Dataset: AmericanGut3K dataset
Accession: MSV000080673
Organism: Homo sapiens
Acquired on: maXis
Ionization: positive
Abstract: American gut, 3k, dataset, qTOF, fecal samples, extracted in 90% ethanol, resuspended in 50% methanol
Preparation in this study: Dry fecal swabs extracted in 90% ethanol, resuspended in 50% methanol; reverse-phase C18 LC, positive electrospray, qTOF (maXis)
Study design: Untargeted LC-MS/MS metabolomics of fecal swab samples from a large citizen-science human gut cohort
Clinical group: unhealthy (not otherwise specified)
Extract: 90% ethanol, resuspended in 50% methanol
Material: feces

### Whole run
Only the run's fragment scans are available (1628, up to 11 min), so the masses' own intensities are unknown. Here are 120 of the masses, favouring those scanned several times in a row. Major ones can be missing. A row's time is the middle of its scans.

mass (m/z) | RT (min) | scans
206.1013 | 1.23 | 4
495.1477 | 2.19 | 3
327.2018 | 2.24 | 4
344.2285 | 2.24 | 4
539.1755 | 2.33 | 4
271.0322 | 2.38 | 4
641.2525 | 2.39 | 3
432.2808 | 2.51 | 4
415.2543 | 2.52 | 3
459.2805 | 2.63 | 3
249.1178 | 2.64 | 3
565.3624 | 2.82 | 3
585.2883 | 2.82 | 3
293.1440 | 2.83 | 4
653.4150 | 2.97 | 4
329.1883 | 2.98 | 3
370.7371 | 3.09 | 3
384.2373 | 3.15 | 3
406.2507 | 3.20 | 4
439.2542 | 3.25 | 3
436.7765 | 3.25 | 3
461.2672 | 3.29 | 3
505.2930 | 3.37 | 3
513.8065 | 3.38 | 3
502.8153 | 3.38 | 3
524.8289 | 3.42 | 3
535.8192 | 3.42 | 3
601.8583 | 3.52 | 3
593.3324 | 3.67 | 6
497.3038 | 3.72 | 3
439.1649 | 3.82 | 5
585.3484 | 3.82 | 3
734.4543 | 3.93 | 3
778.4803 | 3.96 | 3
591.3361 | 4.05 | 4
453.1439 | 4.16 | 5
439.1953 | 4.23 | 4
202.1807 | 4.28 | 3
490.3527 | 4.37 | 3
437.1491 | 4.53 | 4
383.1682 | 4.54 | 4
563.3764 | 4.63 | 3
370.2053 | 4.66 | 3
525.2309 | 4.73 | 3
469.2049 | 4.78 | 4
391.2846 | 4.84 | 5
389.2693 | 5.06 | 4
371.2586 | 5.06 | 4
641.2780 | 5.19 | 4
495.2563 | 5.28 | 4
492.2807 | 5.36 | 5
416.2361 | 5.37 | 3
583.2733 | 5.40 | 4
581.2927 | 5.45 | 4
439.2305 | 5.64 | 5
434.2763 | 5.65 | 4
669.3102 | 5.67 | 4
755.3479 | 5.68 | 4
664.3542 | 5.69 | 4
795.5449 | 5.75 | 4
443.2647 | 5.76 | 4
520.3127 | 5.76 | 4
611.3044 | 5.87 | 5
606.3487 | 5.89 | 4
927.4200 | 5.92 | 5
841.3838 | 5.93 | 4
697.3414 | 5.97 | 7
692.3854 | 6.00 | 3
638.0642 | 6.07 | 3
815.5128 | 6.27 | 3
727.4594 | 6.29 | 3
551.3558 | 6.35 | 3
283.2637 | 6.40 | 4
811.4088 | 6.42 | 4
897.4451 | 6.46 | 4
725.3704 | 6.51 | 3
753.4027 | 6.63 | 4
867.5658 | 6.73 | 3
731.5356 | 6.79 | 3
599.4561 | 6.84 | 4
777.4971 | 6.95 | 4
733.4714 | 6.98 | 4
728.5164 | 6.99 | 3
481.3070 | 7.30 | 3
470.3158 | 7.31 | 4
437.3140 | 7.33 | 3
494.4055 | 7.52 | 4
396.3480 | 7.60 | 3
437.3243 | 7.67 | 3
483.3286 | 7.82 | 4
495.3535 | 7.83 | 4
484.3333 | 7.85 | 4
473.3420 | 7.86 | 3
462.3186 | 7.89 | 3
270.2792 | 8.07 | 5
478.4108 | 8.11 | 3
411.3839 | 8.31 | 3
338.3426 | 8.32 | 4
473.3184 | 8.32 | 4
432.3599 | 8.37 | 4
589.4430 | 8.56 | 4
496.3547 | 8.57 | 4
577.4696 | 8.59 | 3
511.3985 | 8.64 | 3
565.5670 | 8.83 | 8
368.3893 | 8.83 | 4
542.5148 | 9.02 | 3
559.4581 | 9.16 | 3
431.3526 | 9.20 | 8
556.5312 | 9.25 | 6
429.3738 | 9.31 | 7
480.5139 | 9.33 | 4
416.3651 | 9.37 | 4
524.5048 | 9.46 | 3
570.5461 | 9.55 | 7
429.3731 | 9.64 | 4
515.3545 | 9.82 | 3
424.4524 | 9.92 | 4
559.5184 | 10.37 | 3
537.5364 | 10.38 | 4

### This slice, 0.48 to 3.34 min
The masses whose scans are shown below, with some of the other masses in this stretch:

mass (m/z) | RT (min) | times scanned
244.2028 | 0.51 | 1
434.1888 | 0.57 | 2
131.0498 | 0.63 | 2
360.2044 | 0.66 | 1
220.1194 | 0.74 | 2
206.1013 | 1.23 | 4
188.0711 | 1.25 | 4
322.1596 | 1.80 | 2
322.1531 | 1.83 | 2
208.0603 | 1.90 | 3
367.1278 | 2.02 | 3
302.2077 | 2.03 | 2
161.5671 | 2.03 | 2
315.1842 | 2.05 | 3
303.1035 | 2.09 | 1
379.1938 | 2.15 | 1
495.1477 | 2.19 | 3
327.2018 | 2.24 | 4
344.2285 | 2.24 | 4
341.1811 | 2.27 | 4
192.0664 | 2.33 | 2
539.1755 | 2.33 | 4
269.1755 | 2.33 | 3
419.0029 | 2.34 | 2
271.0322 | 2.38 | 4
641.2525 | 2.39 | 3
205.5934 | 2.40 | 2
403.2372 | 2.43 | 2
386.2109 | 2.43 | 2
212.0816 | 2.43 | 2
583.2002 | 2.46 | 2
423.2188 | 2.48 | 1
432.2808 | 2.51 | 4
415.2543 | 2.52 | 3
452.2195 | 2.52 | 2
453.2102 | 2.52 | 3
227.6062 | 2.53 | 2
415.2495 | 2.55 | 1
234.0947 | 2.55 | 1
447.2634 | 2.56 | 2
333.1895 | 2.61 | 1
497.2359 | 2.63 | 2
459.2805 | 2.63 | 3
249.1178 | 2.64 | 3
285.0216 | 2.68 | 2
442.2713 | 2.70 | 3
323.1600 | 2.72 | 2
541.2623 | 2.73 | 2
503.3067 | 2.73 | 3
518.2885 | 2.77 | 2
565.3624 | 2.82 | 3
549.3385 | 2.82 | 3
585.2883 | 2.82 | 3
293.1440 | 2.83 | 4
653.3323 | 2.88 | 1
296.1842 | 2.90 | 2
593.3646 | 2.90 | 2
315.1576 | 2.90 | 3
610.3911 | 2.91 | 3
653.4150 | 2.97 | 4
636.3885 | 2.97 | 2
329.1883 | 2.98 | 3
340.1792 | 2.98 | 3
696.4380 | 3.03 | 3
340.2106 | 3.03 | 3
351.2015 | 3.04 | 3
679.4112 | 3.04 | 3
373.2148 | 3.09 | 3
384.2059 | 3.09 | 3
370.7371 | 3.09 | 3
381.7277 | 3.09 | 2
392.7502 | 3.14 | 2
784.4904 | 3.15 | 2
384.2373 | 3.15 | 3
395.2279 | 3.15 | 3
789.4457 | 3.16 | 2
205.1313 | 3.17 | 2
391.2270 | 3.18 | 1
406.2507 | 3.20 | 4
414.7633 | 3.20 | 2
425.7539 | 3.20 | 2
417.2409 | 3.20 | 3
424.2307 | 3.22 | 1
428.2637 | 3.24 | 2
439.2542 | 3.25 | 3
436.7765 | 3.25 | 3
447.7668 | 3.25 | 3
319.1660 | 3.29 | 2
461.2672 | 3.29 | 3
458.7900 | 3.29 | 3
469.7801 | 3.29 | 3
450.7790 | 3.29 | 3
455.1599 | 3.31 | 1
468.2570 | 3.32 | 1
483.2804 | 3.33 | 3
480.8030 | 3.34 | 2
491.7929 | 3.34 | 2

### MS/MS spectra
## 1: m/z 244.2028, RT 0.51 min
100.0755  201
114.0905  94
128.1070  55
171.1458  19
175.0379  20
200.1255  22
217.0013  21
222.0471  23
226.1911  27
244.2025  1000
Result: Formula: undetermined. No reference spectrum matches.

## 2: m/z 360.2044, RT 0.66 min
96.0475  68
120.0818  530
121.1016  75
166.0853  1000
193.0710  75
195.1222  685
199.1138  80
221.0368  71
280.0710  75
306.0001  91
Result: Small ions: 121.1016 C9H13+, 120.0818 C8H10N+. Formula: undetermined. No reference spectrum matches.

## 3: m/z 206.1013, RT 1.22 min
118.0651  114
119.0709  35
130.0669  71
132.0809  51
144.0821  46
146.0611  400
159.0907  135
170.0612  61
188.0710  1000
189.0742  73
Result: Small ions: 132.0809 C9H10N+, 118.0651 C8H8N+. Formula: undetermined. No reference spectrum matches.

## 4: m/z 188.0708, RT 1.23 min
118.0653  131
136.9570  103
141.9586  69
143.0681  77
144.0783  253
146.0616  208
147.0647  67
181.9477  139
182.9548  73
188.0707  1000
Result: The ion is C11H10NO2+.

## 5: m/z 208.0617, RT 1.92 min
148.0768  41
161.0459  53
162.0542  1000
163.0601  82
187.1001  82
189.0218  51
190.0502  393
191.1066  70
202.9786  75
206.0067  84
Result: Ion formula probably C10H10NO4+. This scan alone may not settle the call.

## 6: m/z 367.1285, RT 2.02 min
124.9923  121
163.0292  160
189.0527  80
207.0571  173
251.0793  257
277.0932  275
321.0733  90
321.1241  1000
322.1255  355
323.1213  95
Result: Ion C20H19N2O5+, likely [M+H]+ of C20H18N2O5; structure open.
Assigned peaks:
- 251.0793 C12H13NO5+•
- 277.0932 C14H15NO5+•
- 321.1241 C19H17N2O3+ (loss of CH2O2)

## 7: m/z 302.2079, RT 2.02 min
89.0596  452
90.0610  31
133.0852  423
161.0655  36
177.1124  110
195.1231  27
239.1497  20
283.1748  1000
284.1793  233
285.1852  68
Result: Likely magnesium adduct ion: MgC16H31O2Na+.

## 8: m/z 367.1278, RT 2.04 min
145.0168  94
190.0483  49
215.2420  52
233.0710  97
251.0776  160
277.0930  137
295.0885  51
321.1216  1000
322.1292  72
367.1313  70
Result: Ion formula probably C20H19N2O5+. This scan alone may not settle the call.

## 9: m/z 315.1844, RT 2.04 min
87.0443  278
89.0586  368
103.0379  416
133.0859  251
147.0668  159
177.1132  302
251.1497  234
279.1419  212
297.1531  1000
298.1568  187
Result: Likely magnesium adduct ion: MgC15H31O3S+.

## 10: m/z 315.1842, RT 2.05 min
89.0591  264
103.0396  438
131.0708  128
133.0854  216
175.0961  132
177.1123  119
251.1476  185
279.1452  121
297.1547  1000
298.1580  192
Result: Likely magnesium adduct ion: MgC15H31O3S+.

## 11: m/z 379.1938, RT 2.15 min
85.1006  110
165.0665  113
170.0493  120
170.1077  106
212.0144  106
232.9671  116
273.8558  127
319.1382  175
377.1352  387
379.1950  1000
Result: Ion formula probably C16H28N4NaO5+. Another ion of the same compound would help confirm this.

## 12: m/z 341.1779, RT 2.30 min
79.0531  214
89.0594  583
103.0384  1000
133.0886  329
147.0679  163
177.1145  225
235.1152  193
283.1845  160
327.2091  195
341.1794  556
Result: Small ions: 103.0384 C4H7O3+, 89.0594 C4H9O2+. Formula: undetermined. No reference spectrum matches.

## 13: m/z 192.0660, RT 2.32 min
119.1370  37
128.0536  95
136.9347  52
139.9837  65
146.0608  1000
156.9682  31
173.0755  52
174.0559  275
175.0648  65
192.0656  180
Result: Ion C10H10NO3+, likely [M+H]+ of C10H9NO3; structure open. This scan alone may not settle the call.
Assigned peaks:
- 146.0608 C9H8NO+ (loss of CH2O2)
- 174.0559 C10H8NO2+ (loss of H2O)
- 192.0656 precursor

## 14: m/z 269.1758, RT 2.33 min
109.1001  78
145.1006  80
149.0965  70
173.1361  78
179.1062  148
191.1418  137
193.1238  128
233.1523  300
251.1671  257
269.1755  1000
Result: The ion is C15H25O4+. This scan alone may not settle the call.

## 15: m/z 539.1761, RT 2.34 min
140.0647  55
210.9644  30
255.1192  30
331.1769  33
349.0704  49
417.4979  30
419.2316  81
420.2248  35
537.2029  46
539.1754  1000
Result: Formula: undetermined. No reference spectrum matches.

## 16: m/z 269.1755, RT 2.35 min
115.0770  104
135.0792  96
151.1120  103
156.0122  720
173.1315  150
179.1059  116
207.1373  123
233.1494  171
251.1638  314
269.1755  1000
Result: Ion formula probably C15H25O4+.

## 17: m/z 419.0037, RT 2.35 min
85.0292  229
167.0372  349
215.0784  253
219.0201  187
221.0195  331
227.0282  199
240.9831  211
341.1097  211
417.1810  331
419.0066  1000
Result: Ion formula probably C12H19Cl3NaO8+. This scan alone may not settle the call. Much of the strong signal is not assigned to this ion.

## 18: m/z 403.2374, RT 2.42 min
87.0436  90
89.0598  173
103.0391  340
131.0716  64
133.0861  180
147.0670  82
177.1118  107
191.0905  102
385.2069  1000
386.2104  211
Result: Likely magnesium adduct ion: MgC14H36N4O6Na+.

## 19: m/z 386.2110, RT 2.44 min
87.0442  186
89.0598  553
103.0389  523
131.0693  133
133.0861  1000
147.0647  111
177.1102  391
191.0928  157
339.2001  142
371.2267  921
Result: Likely magnesium adduct ion: MgC13H34N2O9+.

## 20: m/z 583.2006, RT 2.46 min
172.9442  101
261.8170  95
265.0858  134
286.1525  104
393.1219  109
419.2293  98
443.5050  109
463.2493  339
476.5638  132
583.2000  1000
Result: Formula: undetermined. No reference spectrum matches.

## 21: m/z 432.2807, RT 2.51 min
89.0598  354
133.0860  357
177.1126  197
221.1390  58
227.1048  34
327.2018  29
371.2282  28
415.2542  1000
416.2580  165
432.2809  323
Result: [M+NH4]+ of C18H38O10, probably Nonaethylene glycol, OCCOCCOCCOCCOCCOCCOCCOCCOCCO.
Ranked candidates for C18H38O10 [M+NH4]+:
- Nonaethylene glycol, OCCOCCOCCOCCOCCOCCOCCOCCOCCO 0.87
- other 0.13
Assigned peaks:
- 89.0598 C4H9O2+ from *CCOCCO
- 177.1126 C8H17O4+ from *CCOCCOCCOCCO
- 221.1390 C10H21O5+ from *CCOCCOCCOCCOCCO
- 415.2542 C18H39O10+ (loss of NH3)
- 432.2809 precursor

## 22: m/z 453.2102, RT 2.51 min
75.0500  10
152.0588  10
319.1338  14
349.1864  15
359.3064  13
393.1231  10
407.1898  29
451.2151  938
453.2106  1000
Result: Elutes with scan 21, and together they fit one molecule, C18H38O10, as [M+NH4]+ there and [M+K]+ here. So this ion is probably C18H38KO10+.

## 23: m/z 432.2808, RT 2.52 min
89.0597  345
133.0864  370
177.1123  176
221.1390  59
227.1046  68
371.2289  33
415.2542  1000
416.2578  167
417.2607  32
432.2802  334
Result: [M+NH4]+ of C18H38O10, probably Nonaethylene glycol, OCCOCCOCCOCCOCCOCCOCCOCCOCCO.
Ranked candidates for C18H38O10 [M+NH4]+:
- Nonaethylene glycol, OCCOCCOCCOCCOCCOCCOCCOCCOCCO 0.87
- other 0.13
Assigned peaks:
- 89.0597 C4H9O2+ from *CCOCCO
- 177.1123 C8H17O4+ from *CCOCCOCCOCCO
- 221.1390 C10H21O5+ from *CCOCCOCCOCCOCCO
- 415.2542 C18H39O10+ (loss of NH3)
- 432.2802 precursor

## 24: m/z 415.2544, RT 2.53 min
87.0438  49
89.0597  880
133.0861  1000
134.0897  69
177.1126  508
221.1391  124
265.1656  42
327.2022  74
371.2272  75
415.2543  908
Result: Appears at about the same time as scan 21, and the two masses fit one molecule, C18H38O10, as [M+NH4]+ there and [M+H]+ here. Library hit: Nonaethylene glycol; C18H38O10; [M+H]+; OCCOCCOCCOCCOCCOCCOCCOCCOCCO. Class: Organic oxygen compounds / Organooxygen compounds.
Assigned peaks:
- 87.0438 C4H7O2+
- 89.0597 C4H9O2+ from *CCOCCO
- 177.1126 C8H17O4+ from *CCOCCOCCOCCO
- 221.1391 C10H21O5+ from *CCOCCOCCOCCOCCO
- 265.1656 C12H25O6+ from *CCOCCOCCOCCOCCOCCO
- 327.2022 C14H31O8+ from *OCCOCCOCCOCCOCCOCCOCCO
- 371.2272 C16H35O9+ (loss of C2H4O)
- 415.2543 precursor

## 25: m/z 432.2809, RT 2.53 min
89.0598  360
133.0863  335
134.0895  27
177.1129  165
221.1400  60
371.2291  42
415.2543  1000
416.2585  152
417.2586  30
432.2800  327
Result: [M+NH4]+ of C18H38O10, probably Nonaethylene glycol, OCCOCCOCCOCCOCCOCCOCCOCCOCCO. Likely class: Organooxygen compounds.
Ranked candidates for C18H38O10 [M+NH4]+:
- Nonaethylene glycol, OCCOCCOCCOCCOCCOCCOCCOCCOCCO 0.87
- other 0.13
Assigned peaks:
- 89.0598 C4H9O2+ from *CCOCCO
- 177.1129 C8H17O4+ from *CCOCCOCCOCCO
- 221.1400 C10H21O5+ from *CCOCCOCCOCCOCCO
- 371.2291 C16H35O9+ from *OCCOCCOCCOCCOCCOCCOCCOCCO
- 415.2543 C18H39O10+ (loss of NH3)
- 432.2800 precursor

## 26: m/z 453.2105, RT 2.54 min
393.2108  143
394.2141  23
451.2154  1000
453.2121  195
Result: Appears at about the same time as scan 21, and the two masses fit one molecule, C18H38O10, as [M+NH4]+ there and [M+K]+ here. So this ion is probably C18H38KO10+.

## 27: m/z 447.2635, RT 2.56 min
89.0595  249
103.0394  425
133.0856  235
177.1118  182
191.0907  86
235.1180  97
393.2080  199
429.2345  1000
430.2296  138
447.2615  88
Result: Small ions: 103.0394 C4H7O3+, 89.0595 C4H9O2+. Formula: undetermined. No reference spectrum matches.

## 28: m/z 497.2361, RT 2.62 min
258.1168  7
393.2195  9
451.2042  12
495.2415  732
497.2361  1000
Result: The ion is C20H42KO11+. Another ion of the same compound would help confirm this.

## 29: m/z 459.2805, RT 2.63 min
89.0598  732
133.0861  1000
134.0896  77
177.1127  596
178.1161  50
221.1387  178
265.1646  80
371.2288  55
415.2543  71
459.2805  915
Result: decaethylene glycol, C20H42O11, [M+H]+, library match (level 2). SMILES OCCOCCOCCOCCOCCOCCOCCOCCOCCOCCO. (Organic oxygen compounds / Organooxygen compounds).
Assigned peaks:
- 89.0598 C4H9O2+ from *CCOCCO
- 177.1127 C8H17O4+ from *CCOCCOCCOCCO
- 221.1387 C10H21O5+ from *CCOCCOCCOCCOCCO
- 265.1646 C12H25O6+ from *CCOCCOCCOCCOCCOCCO
- 371.2288 C16H35O9+ from *OCCOCCOCCOCCOCCOCCOCCOCCO
- 415.2543 C18H39O10+ (loss of C2H4O)
- 459.2805 precursor

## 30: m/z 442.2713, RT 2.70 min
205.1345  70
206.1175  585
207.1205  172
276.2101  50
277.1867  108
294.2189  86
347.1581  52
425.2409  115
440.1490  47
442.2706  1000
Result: Ion formula probably C25H36N3O4+.
Assigned peaks:
- 205.1345 C12H17N2O+
- 206.1175 C12H16NO2+
- 294.2189 C16H28N3O2+ (loss of C9H8O2)
- 442.2706 precursor

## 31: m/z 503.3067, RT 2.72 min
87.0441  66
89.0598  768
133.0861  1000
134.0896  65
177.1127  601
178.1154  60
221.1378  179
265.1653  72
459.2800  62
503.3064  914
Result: [M+H]+ of undecaethylene glycol (C22H46O12); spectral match. OCCOCCOCCOCCOCCOCCOCCOCCOCCOCCOCCO.
Assigned peaks:
- 87.0441 C4H7O2+
- 89.0598 C4H9O2+ from *CCOCCO
- 177.1127 C8H17O4+ from *CCOCCOCCOCCO
- 221.1378 C10H21O5+ from *CCOCCOCCOCCOCCO
- 265.1653 C12H25O6+ from *CCOCCOCCOCCOCCOCCO
- 503.3064 precursor

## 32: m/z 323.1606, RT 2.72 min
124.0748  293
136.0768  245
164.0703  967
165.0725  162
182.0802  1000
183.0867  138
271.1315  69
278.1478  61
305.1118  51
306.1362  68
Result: Ion formula probably C16H23N2O5+. This scan alone may not settle the call.

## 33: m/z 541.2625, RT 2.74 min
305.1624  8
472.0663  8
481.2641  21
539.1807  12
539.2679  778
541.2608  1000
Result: Appears at about the same time as scan 31, and the two masses fit one molecule, C22H46O12, as [M+H]+ there and [M+K]+ here. That would make the ion C22H46KO12+.

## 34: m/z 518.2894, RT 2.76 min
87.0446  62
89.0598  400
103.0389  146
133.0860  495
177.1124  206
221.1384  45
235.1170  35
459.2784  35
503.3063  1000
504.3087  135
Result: Small ions: 103.0389 C4H7O3+, 89.0598 C4H9O2+, 87.0446 C4H7O2+. Formula: undetermined. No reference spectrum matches.

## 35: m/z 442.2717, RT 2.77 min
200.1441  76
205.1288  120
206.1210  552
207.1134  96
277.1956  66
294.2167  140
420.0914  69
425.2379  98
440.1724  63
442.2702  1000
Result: Ion formula probably C25H36N3O4+. This scan alone may not settle the call.

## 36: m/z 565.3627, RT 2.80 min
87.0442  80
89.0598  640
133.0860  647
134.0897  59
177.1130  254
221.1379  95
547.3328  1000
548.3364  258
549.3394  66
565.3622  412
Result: Small ions: 89.0598 C4H9O2+, 87.0442 C4H7O2+. Tentative formulas, best first: C26H53N4O7S+, score 0.23. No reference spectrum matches.

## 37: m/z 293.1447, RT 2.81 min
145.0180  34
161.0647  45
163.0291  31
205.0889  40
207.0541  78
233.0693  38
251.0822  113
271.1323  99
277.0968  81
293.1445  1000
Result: Likely calcium adduct ion: CaC15H25O3+.

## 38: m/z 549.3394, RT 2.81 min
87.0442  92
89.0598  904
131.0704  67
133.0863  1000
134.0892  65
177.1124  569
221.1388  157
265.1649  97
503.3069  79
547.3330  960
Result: Small ions: 89.0598 C4H9O2+, 87.0442 C4H7O2+. Formula: undetermined. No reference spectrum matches.

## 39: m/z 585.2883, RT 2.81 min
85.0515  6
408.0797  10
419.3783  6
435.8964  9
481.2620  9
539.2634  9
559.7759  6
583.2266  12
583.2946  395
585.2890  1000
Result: Ion formula probably C24H50KO13+. This scan alone may not settle the call.

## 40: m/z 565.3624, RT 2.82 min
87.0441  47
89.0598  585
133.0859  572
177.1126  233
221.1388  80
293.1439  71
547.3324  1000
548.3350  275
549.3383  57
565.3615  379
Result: Small ions: 89.0598 C4H9O2+. Tentative formulas, best first: C26H53N4O7S+, score 0.20. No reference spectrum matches.

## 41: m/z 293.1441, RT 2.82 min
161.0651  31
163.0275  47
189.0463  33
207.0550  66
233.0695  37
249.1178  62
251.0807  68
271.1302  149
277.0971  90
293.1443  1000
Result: Likely calcium adduct ion: CaC15H25O3+.

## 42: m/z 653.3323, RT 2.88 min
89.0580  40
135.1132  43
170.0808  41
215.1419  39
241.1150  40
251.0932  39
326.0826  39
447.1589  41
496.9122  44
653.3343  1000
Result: Ion formula probably C28H54NaO15+. Another ion of the same compound would help confirm this.

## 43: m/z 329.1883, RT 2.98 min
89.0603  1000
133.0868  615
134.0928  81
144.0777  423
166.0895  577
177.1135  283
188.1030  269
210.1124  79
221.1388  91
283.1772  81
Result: Small ions: 89.0603 C4H9O2+. Formula: undetermined. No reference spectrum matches.

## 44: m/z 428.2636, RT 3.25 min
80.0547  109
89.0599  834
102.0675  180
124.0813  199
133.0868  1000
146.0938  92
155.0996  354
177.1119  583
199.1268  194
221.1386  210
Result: Ion formula probably C22H38NO7+. This spectrum alone may not be enough to confirm it.
Assigned peaks:
- 89.0599 C4H9O2+
- 177.1119 C8H17O4+
- 221.1386 C10H21O5+

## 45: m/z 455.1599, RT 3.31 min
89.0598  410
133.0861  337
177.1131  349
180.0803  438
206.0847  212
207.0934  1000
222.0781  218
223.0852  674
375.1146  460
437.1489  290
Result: Ion formula probably C22H24ClN6O3+. This scan alone may not settle the call.
Assigned peaks:
- 180.0803 C13H10N+
- 206.0847 C14H10N2+•
- 222.0781 C12H8N5+
- 223.0852 C8H16ClN2O3+
- 437.1489 C22H22ClN6O2+ (loss of H2O)

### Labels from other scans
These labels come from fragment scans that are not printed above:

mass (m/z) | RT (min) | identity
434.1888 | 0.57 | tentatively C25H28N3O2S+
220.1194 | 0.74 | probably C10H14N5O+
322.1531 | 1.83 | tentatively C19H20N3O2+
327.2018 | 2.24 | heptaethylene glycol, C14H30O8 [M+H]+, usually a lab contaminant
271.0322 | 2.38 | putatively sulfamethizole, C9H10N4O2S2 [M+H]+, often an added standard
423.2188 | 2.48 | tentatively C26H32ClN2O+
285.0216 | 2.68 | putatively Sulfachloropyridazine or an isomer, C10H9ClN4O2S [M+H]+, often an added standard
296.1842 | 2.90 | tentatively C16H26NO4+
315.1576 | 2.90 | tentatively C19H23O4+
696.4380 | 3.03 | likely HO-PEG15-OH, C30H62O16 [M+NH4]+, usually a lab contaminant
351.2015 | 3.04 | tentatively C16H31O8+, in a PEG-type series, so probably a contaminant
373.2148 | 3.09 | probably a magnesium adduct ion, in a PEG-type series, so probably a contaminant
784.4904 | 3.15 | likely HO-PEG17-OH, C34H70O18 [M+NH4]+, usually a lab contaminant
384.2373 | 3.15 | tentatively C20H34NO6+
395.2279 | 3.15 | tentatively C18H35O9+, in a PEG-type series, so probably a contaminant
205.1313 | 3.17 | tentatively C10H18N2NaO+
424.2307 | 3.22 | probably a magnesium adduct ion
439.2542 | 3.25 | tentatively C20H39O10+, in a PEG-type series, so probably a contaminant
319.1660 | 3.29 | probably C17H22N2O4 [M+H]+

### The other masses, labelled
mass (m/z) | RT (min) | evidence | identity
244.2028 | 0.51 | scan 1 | unknown
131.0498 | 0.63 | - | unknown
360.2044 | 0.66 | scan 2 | unknown
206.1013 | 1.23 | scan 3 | unknown
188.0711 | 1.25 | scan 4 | probably C11H10NO2+
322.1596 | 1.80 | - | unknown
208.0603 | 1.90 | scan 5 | tentatively C10H10NO4+
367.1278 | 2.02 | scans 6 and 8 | probably C20H18N2O5 [M+H]+
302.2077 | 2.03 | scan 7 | probably a magnesium adduct ion
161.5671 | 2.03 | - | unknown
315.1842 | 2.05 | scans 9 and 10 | probably a magnesium adduct ion
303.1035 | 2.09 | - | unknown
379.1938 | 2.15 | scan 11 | tentatively C16H28N4NaO5+
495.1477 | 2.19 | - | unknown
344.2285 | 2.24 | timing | probably [M+NH4]+ of the molecule that gives 327.2018 (heptaethylene glycol), usually a lab contaminant
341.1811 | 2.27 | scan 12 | unknown
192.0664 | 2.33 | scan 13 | probably C10H9NO3 [M+H]+
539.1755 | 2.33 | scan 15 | unknown
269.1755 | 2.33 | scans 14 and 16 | probably C15H25O4+
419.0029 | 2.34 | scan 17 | tentatively C12H19Cl3NaO8+ (the spectrum may be mixed)
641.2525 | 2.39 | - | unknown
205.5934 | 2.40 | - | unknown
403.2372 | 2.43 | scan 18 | probably a magnesium adduct ion
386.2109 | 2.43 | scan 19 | probably a magnesium adduct ion
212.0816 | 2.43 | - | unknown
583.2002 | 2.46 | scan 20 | unknown
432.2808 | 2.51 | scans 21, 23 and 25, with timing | probably [M+NH4]+ of the molecule that gives 415.2543 (putatively Nonaethylene glycol), usually a lab contaminant
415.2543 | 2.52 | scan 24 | putatively Nonaethylene glycol, C18H38O10 [M+H]+, usually a lab contaminant
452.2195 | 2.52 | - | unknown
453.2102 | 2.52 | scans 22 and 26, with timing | probably [M+K]+ of the molecule that gives 415.2543 (putatively Nonaethylene glycol), usually a lab contaminant
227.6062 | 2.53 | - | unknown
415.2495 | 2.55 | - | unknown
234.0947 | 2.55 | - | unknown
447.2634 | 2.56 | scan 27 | unknown
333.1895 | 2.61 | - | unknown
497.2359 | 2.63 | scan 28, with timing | probably [M+K]+ of the molecule that gives 459.2805 (putatively decaethylene glycol), usually a lab contaminant
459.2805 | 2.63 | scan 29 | putatively decaethylene glycol, C20H42O11 [M+H]+, usually a lab contaminant
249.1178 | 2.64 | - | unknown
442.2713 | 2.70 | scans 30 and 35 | tentatively C25H36N3O4+
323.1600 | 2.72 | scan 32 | tentatively C16H23N2O5+
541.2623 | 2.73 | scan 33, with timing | probably [M+K]+ of the molecule that gives 503.3067 (putatively undecaethylene glycol), usually a lab contaminant
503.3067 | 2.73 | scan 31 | putatively undecaethylene glycol, C22H46O12 [M+H]+, usually a lab contaminant
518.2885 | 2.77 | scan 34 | unknown
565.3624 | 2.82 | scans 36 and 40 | unknown
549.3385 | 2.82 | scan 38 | unknown
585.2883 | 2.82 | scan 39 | tentatively C24H50KO13+
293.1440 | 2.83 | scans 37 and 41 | probably a calcium adduct ion
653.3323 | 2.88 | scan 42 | tentatively C28H54NaO15+
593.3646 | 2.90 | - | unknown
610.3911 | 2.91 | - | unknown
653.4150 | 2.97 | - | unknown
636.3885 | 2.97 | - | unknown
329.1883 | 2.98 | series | likely an ethoxylated polymer, in a series 44.026 Da apart in neutral mass
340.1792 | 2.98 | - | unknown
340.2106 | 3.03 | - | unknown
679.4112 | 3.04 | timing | probably [M+H]+ of the molecule that gives 696.4380 (likely HO-PEG15-OH), usually a lab contaminant
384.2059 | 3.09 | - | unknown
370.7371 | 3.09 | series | likely an ethoxylated polymer, in a series 44.026 Da apart in neutral mass
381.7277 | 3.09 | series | likely an ethoxylated polymer, in a series 44.026 Da apart in neutral mass
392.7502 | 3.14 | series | likely an ethoxylated polymer, in a series 44.026 Da apart in neutral mass
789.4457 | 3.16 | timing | probably [M+Na]+ of the molecule that gives 784.4904 (likely HO-PEG17-OH), usually a lab contaminant
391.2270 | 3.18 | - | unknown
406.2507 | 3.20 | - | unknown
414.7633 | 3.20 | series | likely an ethoxylated polymer, in a series 44.026 Da apart in neutral mass
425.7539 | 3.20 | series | likely an ethoxylated polymer, in a series 44.026 Da apart in neutral mass
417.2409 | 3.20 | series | likely an ethoxylated polymer, in a series 44.026 Da apart in neutral mass
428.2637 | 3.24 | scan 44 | tentatively C22H38NO7+
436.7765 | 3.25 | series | likely an ethoxylated polymer, in a series 44.026 Da apart in neutral mass
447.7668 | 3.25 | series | likely an ethoxylated polymer, in a series 44.026 Da apart in neutral mass
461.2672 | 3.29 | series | likely an ethoxylated polymer, in a series 44.026 Da apart in neutral mass
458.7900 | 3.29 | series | likely an ethoxylated polymer, in a series 44.026 Da apart in neutral mass
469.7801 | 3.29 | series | likely an ethoxylated polymer, in a series 44.026 Da apart in neutral mass
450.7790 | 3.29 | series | likely an ethoxylated polymer, in a series 44.026 Da apart in neutral mass
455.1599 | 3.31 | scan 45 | tentatively C22H24ClN6O3+
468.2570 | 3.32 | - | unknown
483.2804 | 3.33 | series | likely an ethoxylated polymer, in a series 44.026 Da apart in neutral mass
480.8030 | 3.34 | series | likely an ethoxylated polymer, in a series 44.026 Da apart in neutral mass
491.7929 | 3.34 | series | likely an ethoxylated polymer, in a series 44.026 Da apart in neutral mass

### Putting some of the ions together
- At 2.24 min, 2 masses probably come from one molecule, heptaethylene glycol (C14H30O8), usually a lab contaminant: 327.2018 [M+H]+ and 344.2285 [M+NH4]+.
- At 2.52 min, 3 masses probably come from one molecule, putatively Nonaethylene glycol (C18H38O10), usually a lab contaminant: 415.2543 [M+H]+, 432.2808 [M+NH4]+ and 453.2102 [M+K]+.
- At 2.63 min, 2 masses probably come from one molecule, putatively decaethylene glycol (C20H42O11), usually a lab contaminant: 459.2805 [M+H]+ and 497.2359 [M+K]+.
- At 2.73 min, 2 masses probably come from one molecule, putatively undecaethylene glycol (C22H46O12), usually a lab contaminant: 503.3067 [M+H]+ and 541.2623 [M+K]+.
- At 3.03 min, 2 masses probably come from one molecule, likely HO-PEG15-OH (C30H62O16), usually a lab contaminant: 696.4380 [M+NH4]+ and 679.4112 [M+H]+.
- At 3.15 min, 2 masses probably come from one molecule, likely HO-PEG17-OH (C34H70O18), usually a lab contaminant: 784.4904 [M+NH4]+ and 789.4457 [M+Na]+.